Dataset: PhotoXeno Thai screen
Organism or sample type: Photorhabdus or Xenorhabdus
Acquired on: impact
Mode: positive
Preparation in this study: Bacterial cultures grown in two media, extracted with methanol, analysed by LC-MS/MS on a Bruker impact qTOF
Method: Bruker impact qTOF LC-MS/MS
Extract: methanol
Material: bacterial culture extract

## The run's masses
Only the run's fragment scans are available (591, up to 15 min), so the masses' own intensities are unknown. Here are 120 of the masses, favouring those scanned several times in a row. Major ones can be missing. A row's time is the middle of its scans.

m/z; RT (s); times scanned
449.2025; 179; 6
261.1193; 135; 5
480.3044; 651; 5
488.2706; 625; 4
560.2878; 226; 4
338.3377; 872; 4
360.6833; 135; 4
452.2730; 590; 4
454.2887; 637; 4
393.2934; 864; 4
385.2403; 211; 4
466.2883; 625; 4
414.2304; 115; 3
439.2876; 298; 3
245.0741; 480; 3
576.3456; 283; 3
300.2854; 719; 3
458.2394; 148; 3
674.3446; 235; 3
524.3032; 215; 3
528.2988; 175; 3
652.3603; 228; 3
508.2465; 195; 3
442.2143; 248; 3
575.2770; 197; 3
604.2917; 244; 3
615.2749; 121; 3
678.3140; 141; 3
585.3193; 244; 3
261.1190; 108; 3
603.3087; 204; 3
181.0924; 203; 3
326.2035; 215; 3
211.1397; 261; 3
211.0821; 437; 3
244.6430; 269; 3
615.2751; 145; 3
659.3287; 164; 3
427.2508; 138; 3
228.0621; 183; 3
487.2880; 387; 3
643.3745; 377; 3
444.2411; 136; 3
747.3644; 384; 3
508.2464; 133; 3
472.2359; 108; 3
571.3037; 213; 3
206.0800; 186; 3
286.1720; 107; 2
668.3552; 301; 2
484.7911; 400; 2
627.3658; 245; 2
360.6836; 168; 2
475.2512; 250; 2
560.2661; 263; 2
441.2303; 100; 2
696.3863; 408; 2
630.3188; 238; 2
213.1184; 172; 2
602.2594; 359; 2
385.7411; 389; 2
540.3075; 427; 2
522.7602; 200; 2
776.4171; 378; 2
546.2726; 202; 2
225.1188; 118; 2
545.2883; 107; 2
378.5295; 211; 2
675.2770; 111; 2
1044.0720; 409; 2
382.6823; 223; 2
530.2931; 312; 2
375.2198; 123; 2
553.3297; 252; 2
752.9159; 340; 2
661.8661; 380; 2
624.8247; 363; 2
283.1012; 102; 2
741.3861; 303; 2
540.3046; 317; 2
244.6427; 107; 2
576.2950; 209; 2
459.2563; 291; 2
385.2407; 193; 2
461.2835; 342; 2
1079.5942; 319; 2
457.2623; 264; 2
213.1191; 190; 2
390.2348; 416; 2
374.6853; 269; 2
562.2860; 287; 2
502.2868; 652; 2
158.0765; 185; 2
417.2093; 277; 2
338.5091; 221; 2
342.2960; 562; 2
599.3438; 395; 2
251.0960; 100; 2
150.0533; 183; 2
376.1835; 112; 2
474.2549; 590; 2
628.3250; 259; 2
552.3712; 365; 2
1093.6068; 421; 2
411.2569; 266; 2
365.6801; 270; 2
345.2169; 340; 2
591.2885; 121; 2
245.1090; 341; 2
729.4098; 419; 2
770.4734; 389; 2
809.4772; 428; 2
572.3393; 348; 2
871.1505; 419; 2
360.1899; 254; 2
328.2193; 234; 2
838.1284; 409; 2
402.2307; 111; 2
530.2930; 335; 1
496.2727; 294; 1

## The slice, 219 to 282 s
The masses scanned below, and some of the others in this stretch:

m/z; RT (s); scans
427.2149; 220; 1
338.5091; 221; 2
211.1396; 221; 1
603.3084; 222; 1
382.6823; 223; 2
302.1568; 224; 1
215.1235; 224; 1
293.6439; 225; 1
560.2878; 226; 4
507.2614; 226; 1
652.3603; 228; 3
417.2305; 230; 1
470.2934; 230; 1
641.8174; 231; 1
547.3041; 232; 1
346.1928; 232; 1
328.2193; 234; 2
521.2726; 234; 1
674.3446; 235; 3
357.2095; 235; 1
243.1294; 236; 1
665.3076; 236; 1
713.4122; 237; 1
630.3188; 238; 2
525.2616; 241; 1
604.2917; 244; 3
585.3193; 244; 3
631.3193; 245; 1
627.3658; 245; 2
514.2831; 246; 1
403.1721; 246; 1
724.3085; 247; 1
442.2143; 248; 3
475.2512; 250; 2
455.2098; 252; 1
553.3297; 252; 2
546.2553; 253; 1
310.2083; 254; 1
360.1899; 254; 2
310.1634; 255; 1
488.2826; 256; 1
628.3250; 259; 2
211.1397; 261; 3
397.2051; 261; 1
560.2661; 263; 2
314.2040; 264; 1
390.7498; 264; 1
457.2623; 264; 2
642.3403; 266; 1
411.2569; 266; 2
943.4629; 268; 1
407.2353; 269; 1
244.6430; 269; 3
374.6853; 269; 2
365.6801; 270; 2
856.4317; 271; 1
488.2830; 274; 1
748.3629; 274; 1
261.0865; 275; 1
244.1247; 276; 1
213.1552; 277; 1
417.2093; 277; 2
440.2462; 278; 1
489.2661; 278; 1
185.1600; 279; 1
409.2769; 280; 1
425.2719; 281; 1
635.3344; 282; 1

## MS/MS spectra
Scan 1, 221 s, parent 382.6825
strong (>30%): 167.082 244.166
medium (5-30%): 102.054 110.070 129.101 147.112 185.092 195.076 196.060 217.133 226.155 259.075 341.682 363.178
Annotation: Fragments with one fitting formula: 102.054 C4H8NO2+.

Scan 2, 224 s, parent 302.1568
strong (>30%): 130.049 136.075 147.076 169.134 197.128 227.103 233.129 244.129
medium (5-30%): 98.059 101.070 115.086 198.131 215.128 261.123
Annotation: Fragments with one fitting formula: 115.086 C5H11N2O+, 101.070 C4H9N2O+.

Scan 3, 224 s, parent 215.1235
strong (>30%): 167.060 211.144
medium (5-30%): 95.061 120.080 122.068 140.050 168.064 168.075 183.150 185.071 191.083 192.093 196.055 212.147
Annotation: Fragments with one fitting formula: 95.061 C5H7N2+.

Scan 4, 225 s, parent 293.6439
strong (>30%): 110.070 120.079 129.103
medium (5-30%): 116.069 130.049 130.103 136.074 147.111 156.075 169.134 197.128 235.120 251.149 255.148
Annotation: Not annotated.

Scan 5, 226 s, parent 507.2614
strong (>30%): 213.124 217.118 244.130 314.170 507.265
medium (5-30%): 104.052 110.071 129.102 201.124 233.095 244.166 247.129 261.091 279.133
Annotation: No annotation.

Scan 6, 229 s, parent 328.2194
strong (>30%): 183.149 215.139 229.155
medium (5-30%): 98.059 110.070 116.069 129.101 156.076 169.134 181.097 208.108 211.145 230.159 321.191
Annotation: Tentatively CCC(C)C(NC(=O)C1CCCN1C(=O)C(N)C(C)C)C(=O)O or a related isomer (C16H29N3O4, [M+H]+). Estimated probability 0.50.
Fragment ions: 98.059 C5H8NO+ | 110.070 C5H8N3+ | 116.069 C5H10NO2+ | 156.076 C6H10N3O2+ | 169.134 C9H17N2O+ | 181.097 C9H13N2O2+ | 211.145 C11H19N2O2+ | 215.139 C10H19N2O3+ | 229.155 C11H21N2O3+ (loss of C5H9NO)
Chance of each structure for C16H29N3O4 [M+H]+: CCC(C)C(NC(=O)C1CCCN1C(=O)C(N)C(C)C)C(=O)O, p=0.15 | Diprotin B, CC(C)CC(NC(=O)C1CCCN1C(=O)C(N)C(C)C)C(=O)O, p=0.15 | none of these, p=0.70

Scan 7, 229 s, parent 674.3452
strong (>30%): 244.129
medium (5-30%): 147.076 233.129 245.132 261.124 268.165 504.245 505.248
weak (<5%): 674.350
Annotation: Tentatively CC(N)C(=O)NC(C(=O)N1CCCC1C(=O)NC(Cc1ccc(O)cc1)C(=O)N1CCCC1C(=O)NC(CCC(N)=O)C(=O)O)C(C)C or a related isomer (C32H47N7O9, [M+H]+). Estimated probability 0.52.
Fragment ions: 147.076 C5H11N2O3+ | 674.350 C32H48N7O9+ (precursor)

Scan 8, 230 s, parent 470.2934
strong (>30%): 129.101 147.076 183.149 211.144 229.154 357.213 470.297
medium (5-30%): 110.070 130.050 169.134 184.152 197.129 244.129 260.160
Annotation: Likely formula C22H39N5O6 ([M+H]+, ion C22H40N5O6+). Estimated probability 0.92. Class: Polypeptides.
Fragment ions: 110.070 C5H8N3+ | 130.050 C5H8NO3+ | 147.076 C5H11N2O3+ | 169.134 C9H17N2O+ | 197.129 C10H17N2O2+ | 229.154 C11H21N2O3+ | 470.297 C22H40N5O6+ (precursor)

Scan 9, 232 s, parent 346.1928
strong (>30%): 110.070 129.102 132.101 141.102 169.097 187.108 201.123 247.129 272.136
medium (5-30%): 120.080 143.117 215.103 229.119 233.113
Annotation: Likely formula C15H27N3O6 ([M+H]+, ion C15H28N3O6+). Estimated probability 0.96.
Fragment ions: 110.070 C5H8N3+ | 132.101 C6H14NO2+ | 141.102 C7H13N2O+ | 143.117 C7H15N2O+ | 169.097 C8H13N2O2+ | 187.108 C8H15N2O3+ | 201.123 C9H17N2O3+ | 229.119 C10H17N2O4+ | 233.113 C9H17N2O5+ | 247.129 C10H19N2O5+ (loss of C5H9NO)

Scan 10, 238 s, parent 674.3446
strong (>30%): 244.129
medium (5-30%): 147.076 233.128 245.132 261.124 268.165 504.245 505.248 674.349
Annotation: Tentatively CC(N)C(=O)NC(C(=O)N1CCCC1C(=O)NC(Cc1ccc(O)cc1)C(=O)N1CCCC1C(=O)NC(CCC(N)=O)C(=O)O)C(C)C or a related isomer (C32H47N7O9, [M+H]+). Estimated probability 0.51.
Fragment ions: 147.076 C5H11N2O3+ | 233.128 C13H17N2O2+ | 674.349 C32H48N7O9+ (precursor)

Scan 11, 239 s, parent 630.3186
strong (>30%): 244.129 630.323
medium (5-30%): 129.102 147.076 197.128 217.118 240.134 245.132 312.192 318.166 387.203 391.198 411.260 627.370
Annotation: Likely formula C30H43N7O8 ([M+H]+, ion C30H44N7O8+). Estimated probability 0.92. Class: Polypeptides.
Fragment ions: 147.076 C5H11N2O3+ | 197.128 C10H17N2O2+ | 630.323 C30H44N7O8+ (precursor)
Chance of each structure for C30H43N7O8 [M+H]+: NCCCCC(NC(=O)C1CCC(=O)N1)C(=O)NC(Cc1ccccc1)C(=O)N1CCCC1C(=O)NC(CCC(N)=O)C(=O)O (in silico), p=0.21 | none of these, p=0.79

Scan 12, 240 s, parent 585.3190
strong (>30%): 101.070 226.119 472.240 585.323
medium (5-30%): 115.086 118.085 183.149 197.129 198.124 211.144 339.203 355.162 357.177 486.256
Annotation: Likely formula C26H44N6O9 ([M+H]+, ion C26H45N6O9+). Estimated probability 0.97.
Fragment ions: 101.070 C4H9N2O+ | 115.086 C5H11N2O+ | 118.085 C5H12NO2+ | 197.129 C10H17N2O2+ | 211.144 C11H19N2O2+ | 355.162 C15H23N4O6+ | 357.177 C15H25N4O6+ | 486.256 C21H36N5O8+ (loss of C5H9NO) | 585.323 C26H45N6O9+ (precursor)
Chance of each structure for C26H44N6O9 [M+H]+: CC(C)CC(N)C(=O)N1CCCC1C(=O)NC(CCC(N)=O)C(=O)NC(CCC(=O)O)C(=O)NC(C(=O)O)C(C)C (in silico), p=0.11 | CCC(C)C(N)C(=O)N1CCCC1C(=O)NC(CCC(N)=O)C(=O)NC(CCC(=O)O)C(=O)NC(C(=O)O)C(C)C (in silico), p=0.06 | none of these, p=0.83

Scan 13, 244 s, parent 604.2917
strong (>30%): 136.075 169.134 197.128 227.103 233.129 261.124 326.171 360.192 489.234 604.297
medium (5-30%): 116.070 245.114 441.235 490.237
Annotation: [M+H]+ of C29H41N5O9; probably beta-casochemotide-1, CC(C)C(NC(=O)C1CCCN1C(=O)C(N)Cc1ccc(O)cc1)C(=O)NC(CCC(=O)O)C(=O)N1CCCC1C(=O)O or a near isomer. Estimated probability 0.74. Class: Polypeptides.
Fragment ions: 116.070 C5H10NO2+ | 136.075 C8H10NO+ | 169.134 C9H17N2O+ | 197.128 C10H17N2O2+ | 489.234 C24H33N4O7+ | 604.297 C29H42N5O9+ (precursor)

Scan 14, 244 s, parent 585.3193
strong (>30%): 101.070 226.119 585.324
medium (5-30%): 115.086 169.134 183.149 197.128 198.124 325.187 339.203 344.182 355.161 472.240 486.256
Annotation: Tentatively CC(C)CC(NC(=O)C(CCC(N)=O)NC(=O)C1CCCN1C(=O)C(N)C(C)C)C(=O)NC(CCC(=O)O)C(=O)O or a related isomer (C26H44N6O9, [M+H]+). Estimated probability 0.52.
Fragment ions: 101.070 C4H9N2O+ | 115.086 C5H11N2O+ | 169.134 C9H17N2O+ | 197.128 C10H17N2O2+ | 355.161 C15H23N4O6+ | 486.256 C21H36N5O8+ (loss of C5H9NO) | 585.324 C26H45N6O9+ (precursor)
Chance of each structure for C26H44N6O9 [M+H]+: CC(C)CC(NC(=O)C(CCC(N)=O)NC(=O)C1CCCN1C(=O)C(N)C(C)C)C(=O)NC(CCC(=O)O)C(=O)O, p=0.22 | CCC(C)C(NC(=O)C(CCC(N)=O)NC(=O)C1CCCN1C(=O)C(N)C(C)C)C(=O)NC(CCC(=O)O)C(=O)O (in silico), p=0.04 | none of these, p=0.74

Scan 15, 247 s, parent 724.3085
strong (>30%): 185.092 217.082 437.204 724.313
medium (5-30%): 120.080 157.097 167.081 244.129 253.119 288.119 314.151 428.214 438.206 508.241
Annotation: Likely formula C31H45N7O13 ([M+H]+, ion C31H46N7O13+). Estimated probability 0.89. Class: Polypeptides.
Fragment ions: 157.097 C7H13N2O2+ | 167.081 C8H11N2O2+ | 185.092 C8H13N2O3+ | 724.313 C31H46N7O13+ (precursor)
Chance of each structure for C31H45N7O13 [M+H]+: CC(NC(=O)C(CCC(=O)O)NC(=O)C(N)CO)C(=O)N1CCCC1C(=O)NC(CO)C(=O)NC(Cc1ccccc1)C(=O)NC(CO)C(=O)O (in silico), p=0.16 | CC(NC(=O)C(CO)NC(=O)C(N)CCC(=O)O)C(=O)N1CCCC1C(=O)NC(CO)C(=O)NC(Cc1ccccc1)C(=O)NC(CO)C(=O)O (in silico), p=0.04 | none of these, p=0.80

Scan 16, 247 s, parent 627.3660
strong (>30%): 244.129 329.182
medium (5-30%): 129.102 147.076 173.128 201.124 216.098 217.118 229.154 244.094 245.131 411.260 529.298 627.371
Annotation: Tentatively CCC(C)C(NC(=O)C1CCCN1C(=O)C(N)C(C)C)C(=O)NC(C(=O)N1CCCC1C(=O)NC(C(=O)O)C(C)O)C(C)O or a related isomer (C29H50N6O9, [M+H]+). Estimated probability 0.52. Class: Polypeptides. A better scan would help confirm this.
Fragment ions: 147.076 C5H11N2O3+ | 173.128 C8H17N2O2+ | 201.124 C9H17N2O3+ | 229.154 C11H21N2O3+ | 627.371 C29H51N6O9+ (precursor)
Chance of each structure for C29H50N6O9 [M+H]+: CCC(C)C(NC(=O)C1CCCN1C(=O)C(N)C(C)C)C(=O)NC(C(=O)N1CCCC1C(=O)NC(C(=O)O)C(C)O)C(C)O, p=0.26 | CC(C)CC(NC(=O)C1CCCN1C(=O)C(N)C(C)C)C(=O)NC(C(=O)N1CCCC1C(=O)NC(C(=O)O)C(C)O)C(C)O (in silico), p=0.04 | none of these, p=0.70

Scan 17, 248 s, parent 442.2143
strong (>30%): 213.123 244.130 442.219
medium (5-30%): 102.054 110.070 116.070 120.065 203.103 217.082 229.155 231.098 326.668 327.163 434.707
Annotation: Fragments with one fitting formula: 116.070 C5H10NO2+, 102.054 C4H8NO2+. Formula candidates: C24H32N3O3S+, score 0.12.

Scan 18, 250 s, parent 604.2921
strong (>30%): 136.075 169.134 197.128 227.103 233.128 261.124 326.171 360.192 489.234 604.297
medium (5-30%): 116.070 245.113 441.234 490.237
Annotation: [M+H]+ of C29H41N5O9; probably beta-casochemotide-1, CC(C)C(NC(=O)C1CCCN1C(=O)C(N)Cc1ccc(O)cc1)C(=O)NC(CCC(=O)O)C(=O)N1CCCC1C(=O)O or a near isomer. Estimated probability 0.74. Class: Polypeptides.
Fragment ions: 116.070 C5H10NO2+ | 136.075 C8H10NO+ | 169.134 C9H17N2O+ | 197.128 C10H17N2O2+ | 489.234 C24H33N4O7+ | 604.297 C29H42N5O9+ (precursor)

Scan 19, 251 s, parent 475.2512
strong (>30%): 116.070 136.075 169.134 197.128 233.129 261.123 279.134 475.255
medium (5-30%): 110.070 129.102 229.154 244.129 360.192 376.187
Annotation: Likely formula C24H34N4O6 ([M+H]+, ion C24H35N4O6+). Estimated probability 0.99. Class: Polypeptides.
Fragment ions: 110.070 C5H8N3+ | 116.070 C5H10NO2+ | 136.075 C8H10NO+ | 169.134 C9H17N2O+ | 197.128 C10H17N2O2+ | 229.154 C11H21N2O3+ | 376.187 C19H26N3O5+ (loss of C5H9NO) | 475.255 C24H35N4O6+ (precursor)
Chance of each structure for C24H34N4O6 [M+H]+: CC(C)C(N)C(=O)N1CCCC1C(=O)NC(Cc1ccc(O)cc1)C(=O)N1CCCC1C(=O)O (in silico), p=0.19 | none of these, p=0.81

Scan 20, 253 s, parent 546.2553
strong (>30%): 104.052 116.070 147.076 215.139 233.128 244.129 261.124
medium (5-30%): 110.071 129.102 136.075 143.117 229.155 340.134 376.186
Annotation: Fragments with one fitting formula: 116.070 C5H10NO2+.

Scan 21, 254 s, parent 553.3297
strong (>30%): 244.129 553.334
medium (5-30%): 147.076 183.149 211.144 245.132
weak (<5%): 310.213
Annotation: Tentatively CC(C)CC(N)C(=O)N1CCCC1C(=O)NC(C(=O)N1CCCC1C(=O)NC(CCC(N)=O)C(=O)O)C(C)C or a related isomer (C26H44N6O7, [M+H]+). Estimated probability 0.54.
Fragment ions: 147.076 C5H11N2O3+ | 211.144 C11H19N2O2+ | 553.334 C26H45N6O7+ (precursor)

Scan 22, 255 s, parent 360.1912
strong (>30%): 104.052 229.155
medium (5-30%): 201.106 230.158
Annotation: Likely formula C16H29N3O4S ([M+H]+, ion C16H30N3O4S+). Estimated probability 0.94.
Fragment ions: 104.052 C4H10NS+ | 201.106 C9H17N2OS+ | 229.155 C11H21N2O3+
Chance of each structure for C16H29N3O4S [M+H]+: Met-Pro-Ile, CCC(C)C(NC(=O)C1CCCN1C(=O)C(N)CCSC)C(=O)O, p=0.26 | Met-Pro-Leu, CSCCC(N)C(=O)N1CCCC1C(=O)NC(CC(C)C)C(=O)O, p=0.21 | none of these, p=0.53

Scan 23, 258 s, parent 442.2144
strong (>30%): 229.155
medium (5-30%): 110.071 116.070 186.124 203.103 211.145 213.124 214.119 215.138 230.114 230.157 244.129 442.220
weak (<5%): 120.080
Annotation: Fragments with one fitting formula: 116.070 C5H10NO2+. Formula candidates: C24H32N3O3S+, score 0.13.

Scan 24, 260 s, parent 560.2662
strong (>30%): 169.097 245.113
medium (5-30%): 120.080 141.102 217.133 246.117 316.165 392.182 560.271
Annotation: [M+H]+ of C27H37N5O8; probably CC(N)C(=O)N1CCCC1C(=O)NC(Cc1ccccc1)C(=O)N1CCCC1C(=O)NC(CCC(=O)O)C(=O)O or a near isomer. Estimated probability 0.78. Class: Polypeptides.
Fragment ions: 141.102 C7H13N2O+ | 169.097 C8H13N2O2+ | 217.133 C13H17N2O+ | 560.271 C27H38N5O8+ (precursor)

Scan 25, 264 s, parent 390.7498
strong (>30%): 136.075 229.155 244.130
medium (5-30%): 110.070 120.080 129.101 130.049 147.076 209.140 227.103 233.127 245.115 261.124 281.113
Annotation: No annotation.

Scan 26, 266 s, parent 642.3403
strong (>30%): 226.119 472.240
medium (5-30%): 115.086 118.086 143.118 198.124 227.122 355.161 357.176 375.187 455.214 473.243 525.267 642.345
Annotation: Likely formula C28H47N7O10 ([M+H]+, ion C28H48N7O10+). Estimated probability 0.98. Class: Polypeptides.
Fragment ions: 115.086 C5H11N2O+ | 118.086 C5H12NO2+ | 143.118 C7H15N2O+ | 198.124 C9H16N3O2+ | 642.345 C28H48N7O10+ (precursor)
Chance of each structure for C28H47N7O10 [M+H]+: CCC(C)C(NC(=O)CN)C(=O)N1CCCC1C(=O)NC(CCC(N)=O)C(=O)NC(CCC(=O)O)C(=O)NC(C(=O)O)C(C)C (in silico), p=0.10 | none of these, p=0.90

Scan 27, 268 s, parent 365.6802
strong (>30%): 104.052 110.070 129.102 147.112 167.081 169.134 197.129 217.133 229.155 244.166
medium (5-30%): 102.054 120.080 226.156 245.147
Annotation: Fragments with one fitting formula: 102.054 C4H8NO2+.

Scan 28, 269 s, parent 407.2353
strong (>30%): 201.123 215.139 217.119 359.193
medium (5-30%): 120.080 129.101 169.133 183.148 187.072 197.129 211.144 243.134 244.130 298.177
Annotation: Formula candidates: C18H35N2O8+, score 0.16.

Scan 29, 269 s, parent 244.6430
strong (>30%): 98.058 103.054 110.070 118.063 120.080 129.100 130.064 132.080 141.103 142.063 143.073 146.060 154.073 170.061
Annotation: No confident match or formula.

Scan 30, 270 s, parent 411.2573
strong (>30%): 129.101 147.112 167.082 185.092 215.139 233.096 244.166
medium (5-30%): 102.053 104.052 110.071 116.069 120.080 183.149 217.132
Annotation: Likely formula C20H34N4O5 ([M+H]+, ion C20H35N4O5+). A better scan would help confirm this. Estimated probability 0.81.
Fragment ions: 102.053 C4H8NO2+ | 110.071 C5H8N3+ | 116.069 C5H10NO2+ | 147.112 C6H15N2O2+ | 167.082 C8H11N2O2+ | 185.092 C8H13N2O3+ | 215.139 C10H19N2O3+ | 217.132 C13H17N2O+

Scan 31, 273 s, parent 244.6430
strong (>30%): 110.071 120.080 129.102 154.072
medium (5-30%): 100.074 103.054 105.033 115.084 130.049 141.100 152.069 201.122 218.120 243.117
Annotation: Unknown.

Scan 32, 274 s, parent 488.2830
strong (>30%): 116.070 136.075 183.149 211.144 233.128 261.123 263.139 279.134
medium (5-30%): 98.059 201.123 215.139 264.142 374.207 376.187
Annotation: Best ion formula, uncertain: C24H42NO9+. The call may need more than this one scan. Estimated probability 0.53.
Fragment ions: 233.128 C18H17+ | 261.123 C19H17O+ | 263.139 C19H19O+

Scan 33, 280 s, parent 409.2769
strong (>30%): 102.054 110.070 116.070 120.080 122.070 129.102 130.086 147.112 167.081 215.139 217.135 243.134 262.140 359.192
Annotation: Fragments with one fitting formula: 116.070 C5H10NO2+, 102.054 C4H8NO2+.

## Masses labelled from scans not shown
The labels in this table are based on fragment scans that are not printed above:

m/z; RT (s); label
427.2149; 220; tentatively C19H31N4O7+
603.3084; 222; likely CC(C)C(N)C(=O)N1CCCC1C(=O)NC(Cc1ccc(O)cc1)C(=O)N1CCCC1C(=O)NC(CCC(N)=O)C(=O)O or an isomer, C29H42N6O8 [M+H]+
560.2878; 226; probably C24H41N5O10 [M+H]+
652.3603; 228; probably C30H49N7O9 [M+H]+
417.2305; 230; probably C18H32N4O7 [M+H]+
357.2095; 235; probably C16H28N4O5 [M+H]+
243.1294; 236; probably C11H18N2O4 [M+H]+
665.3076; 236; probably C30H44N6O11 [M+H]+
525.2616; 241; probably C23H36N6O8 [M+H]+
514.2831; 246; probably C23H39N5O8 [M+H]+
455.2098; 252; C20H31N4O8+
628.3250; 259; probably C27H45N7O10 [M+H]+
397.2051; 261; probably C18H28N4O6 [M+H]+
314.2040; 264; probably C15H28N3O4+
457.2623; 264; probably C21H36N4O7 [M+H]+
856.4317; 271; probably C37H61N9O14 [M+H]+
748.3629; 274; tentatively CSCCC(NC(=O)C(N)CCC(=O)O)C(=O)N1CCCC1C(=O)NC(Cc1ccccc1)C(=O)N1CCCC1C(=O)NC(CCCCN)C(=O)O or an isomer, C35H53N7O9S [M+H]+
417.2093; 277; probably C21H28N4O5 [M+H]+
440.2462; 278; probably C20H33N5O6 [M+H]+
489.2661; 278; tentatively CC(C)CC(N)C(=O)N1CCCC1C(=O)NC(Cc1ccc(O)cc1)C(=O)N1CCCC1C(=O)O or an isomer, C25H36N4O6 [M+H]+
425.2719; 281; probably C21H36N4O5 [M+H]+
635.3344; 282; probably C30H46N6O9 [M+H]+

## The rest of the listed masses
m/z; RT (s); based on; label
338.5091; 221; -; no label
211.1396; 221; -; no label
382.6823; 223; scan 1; no label
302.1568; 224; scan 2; no label
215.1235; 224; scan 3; no label
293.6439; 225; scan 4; no label
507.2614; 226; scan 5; no label
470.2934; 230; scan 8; probably C22H39N5O6 [M+H]+
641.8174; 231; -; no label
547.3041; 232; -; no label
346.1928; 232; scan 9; probably C15H27N3O6 [M+H]+
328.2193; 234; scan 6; tentatively CCC(C)C(NC(=O)C1CCCN1C(=O)C(N)C(C)C)C(=O)O or an isomer, C16H29N3O4 [M+H]+
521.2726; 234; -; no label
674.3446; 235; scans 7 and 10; tentatively CC(N)C(=O)NC(C(=O)N1CCCC1C(=O)NC(Cc1ccc(O)cc1)C(=O)N1CCCC1C(=O)NC(CCC(N)=O)C(=O)O)C(C)C or an isomer, C32H47N7O9 [M+H]+
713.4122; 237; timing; probably [2M+H]+ of the molecule that gives 357.2095 (C16H28N4O5)
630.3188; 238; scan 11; probably C30H43N7O8 [M+H]+
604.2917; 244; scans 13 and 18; likely beta-casochemotide-1 or an isomer, C29H41N5O9 [M+H]+
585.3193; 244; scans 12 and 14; tentatively CC(C)CC(NC(=O)C(CCC(N)=O)NC(=O)C1CCCN1C(=O)C(N)C(C)C)C(=O)NC(CCC(=O)O)C(=O)O or an isomer, C26H44N6O9 [M+H]+
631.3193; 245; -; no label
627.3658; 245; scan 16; tentatively CCC(C)C(NC(=O)C1CCCN1C(=O)C(N)C(C)C)C(=O)NC(C(=O)N1CCCC1C(=O)NC(C(=O)O)C(C)O)C(C)O or an isomer, C29H50N6O9 [M+H]+
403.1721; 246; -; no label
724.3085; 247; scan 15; probably C31H45N7O13 [M+H]+
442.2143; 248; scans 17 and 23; no label
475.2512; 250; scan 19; probably C24H34N4O6 [M+H]+
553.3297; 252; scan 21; tentatively CC(C)CC(N)C(=O)N1CCCC1C(=O)NC(C(=O)N1CCCC1C(=O)NC(CCC(N)=O)C(=O)O)C(C)C or an isomer, C26H44N6O7 [M+H]+
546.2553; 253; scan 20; no label
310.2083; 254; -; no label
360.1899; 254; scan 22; probably C16H29N3O4S [M+H]+
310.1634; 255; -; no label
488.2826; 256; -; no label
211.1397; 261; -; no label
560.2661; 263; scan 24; likely CC(N)C(=O)N1CCCC1C(=O)NC(Cc1ccccc1)C(=O)N1CCCC1C(=O)NC(CCC(=O)O)C(=O)O or an isomer, C27H37N5O8 [M+H]+
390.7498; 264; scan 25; no label
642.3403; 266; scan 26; probably C28H47N7O10 [M+H]+
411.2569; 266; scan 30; probably C20H34N4O5 [M+H]+
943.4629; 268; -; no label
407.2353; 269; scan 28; no label
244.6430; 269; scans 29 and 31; no label
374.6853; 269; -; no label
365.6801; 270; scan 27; no label
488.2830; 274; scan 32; tentatively C24H42NO9+
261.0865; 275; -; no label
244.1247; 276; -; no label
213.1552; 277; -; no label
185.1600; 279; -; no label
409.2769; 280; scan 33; no label

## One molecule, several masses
- At 235 s, 2 masses probably come from one molecule, C16H28N4O5: 357.2095 [M+H]+ and 713.4122 [2M+H]+.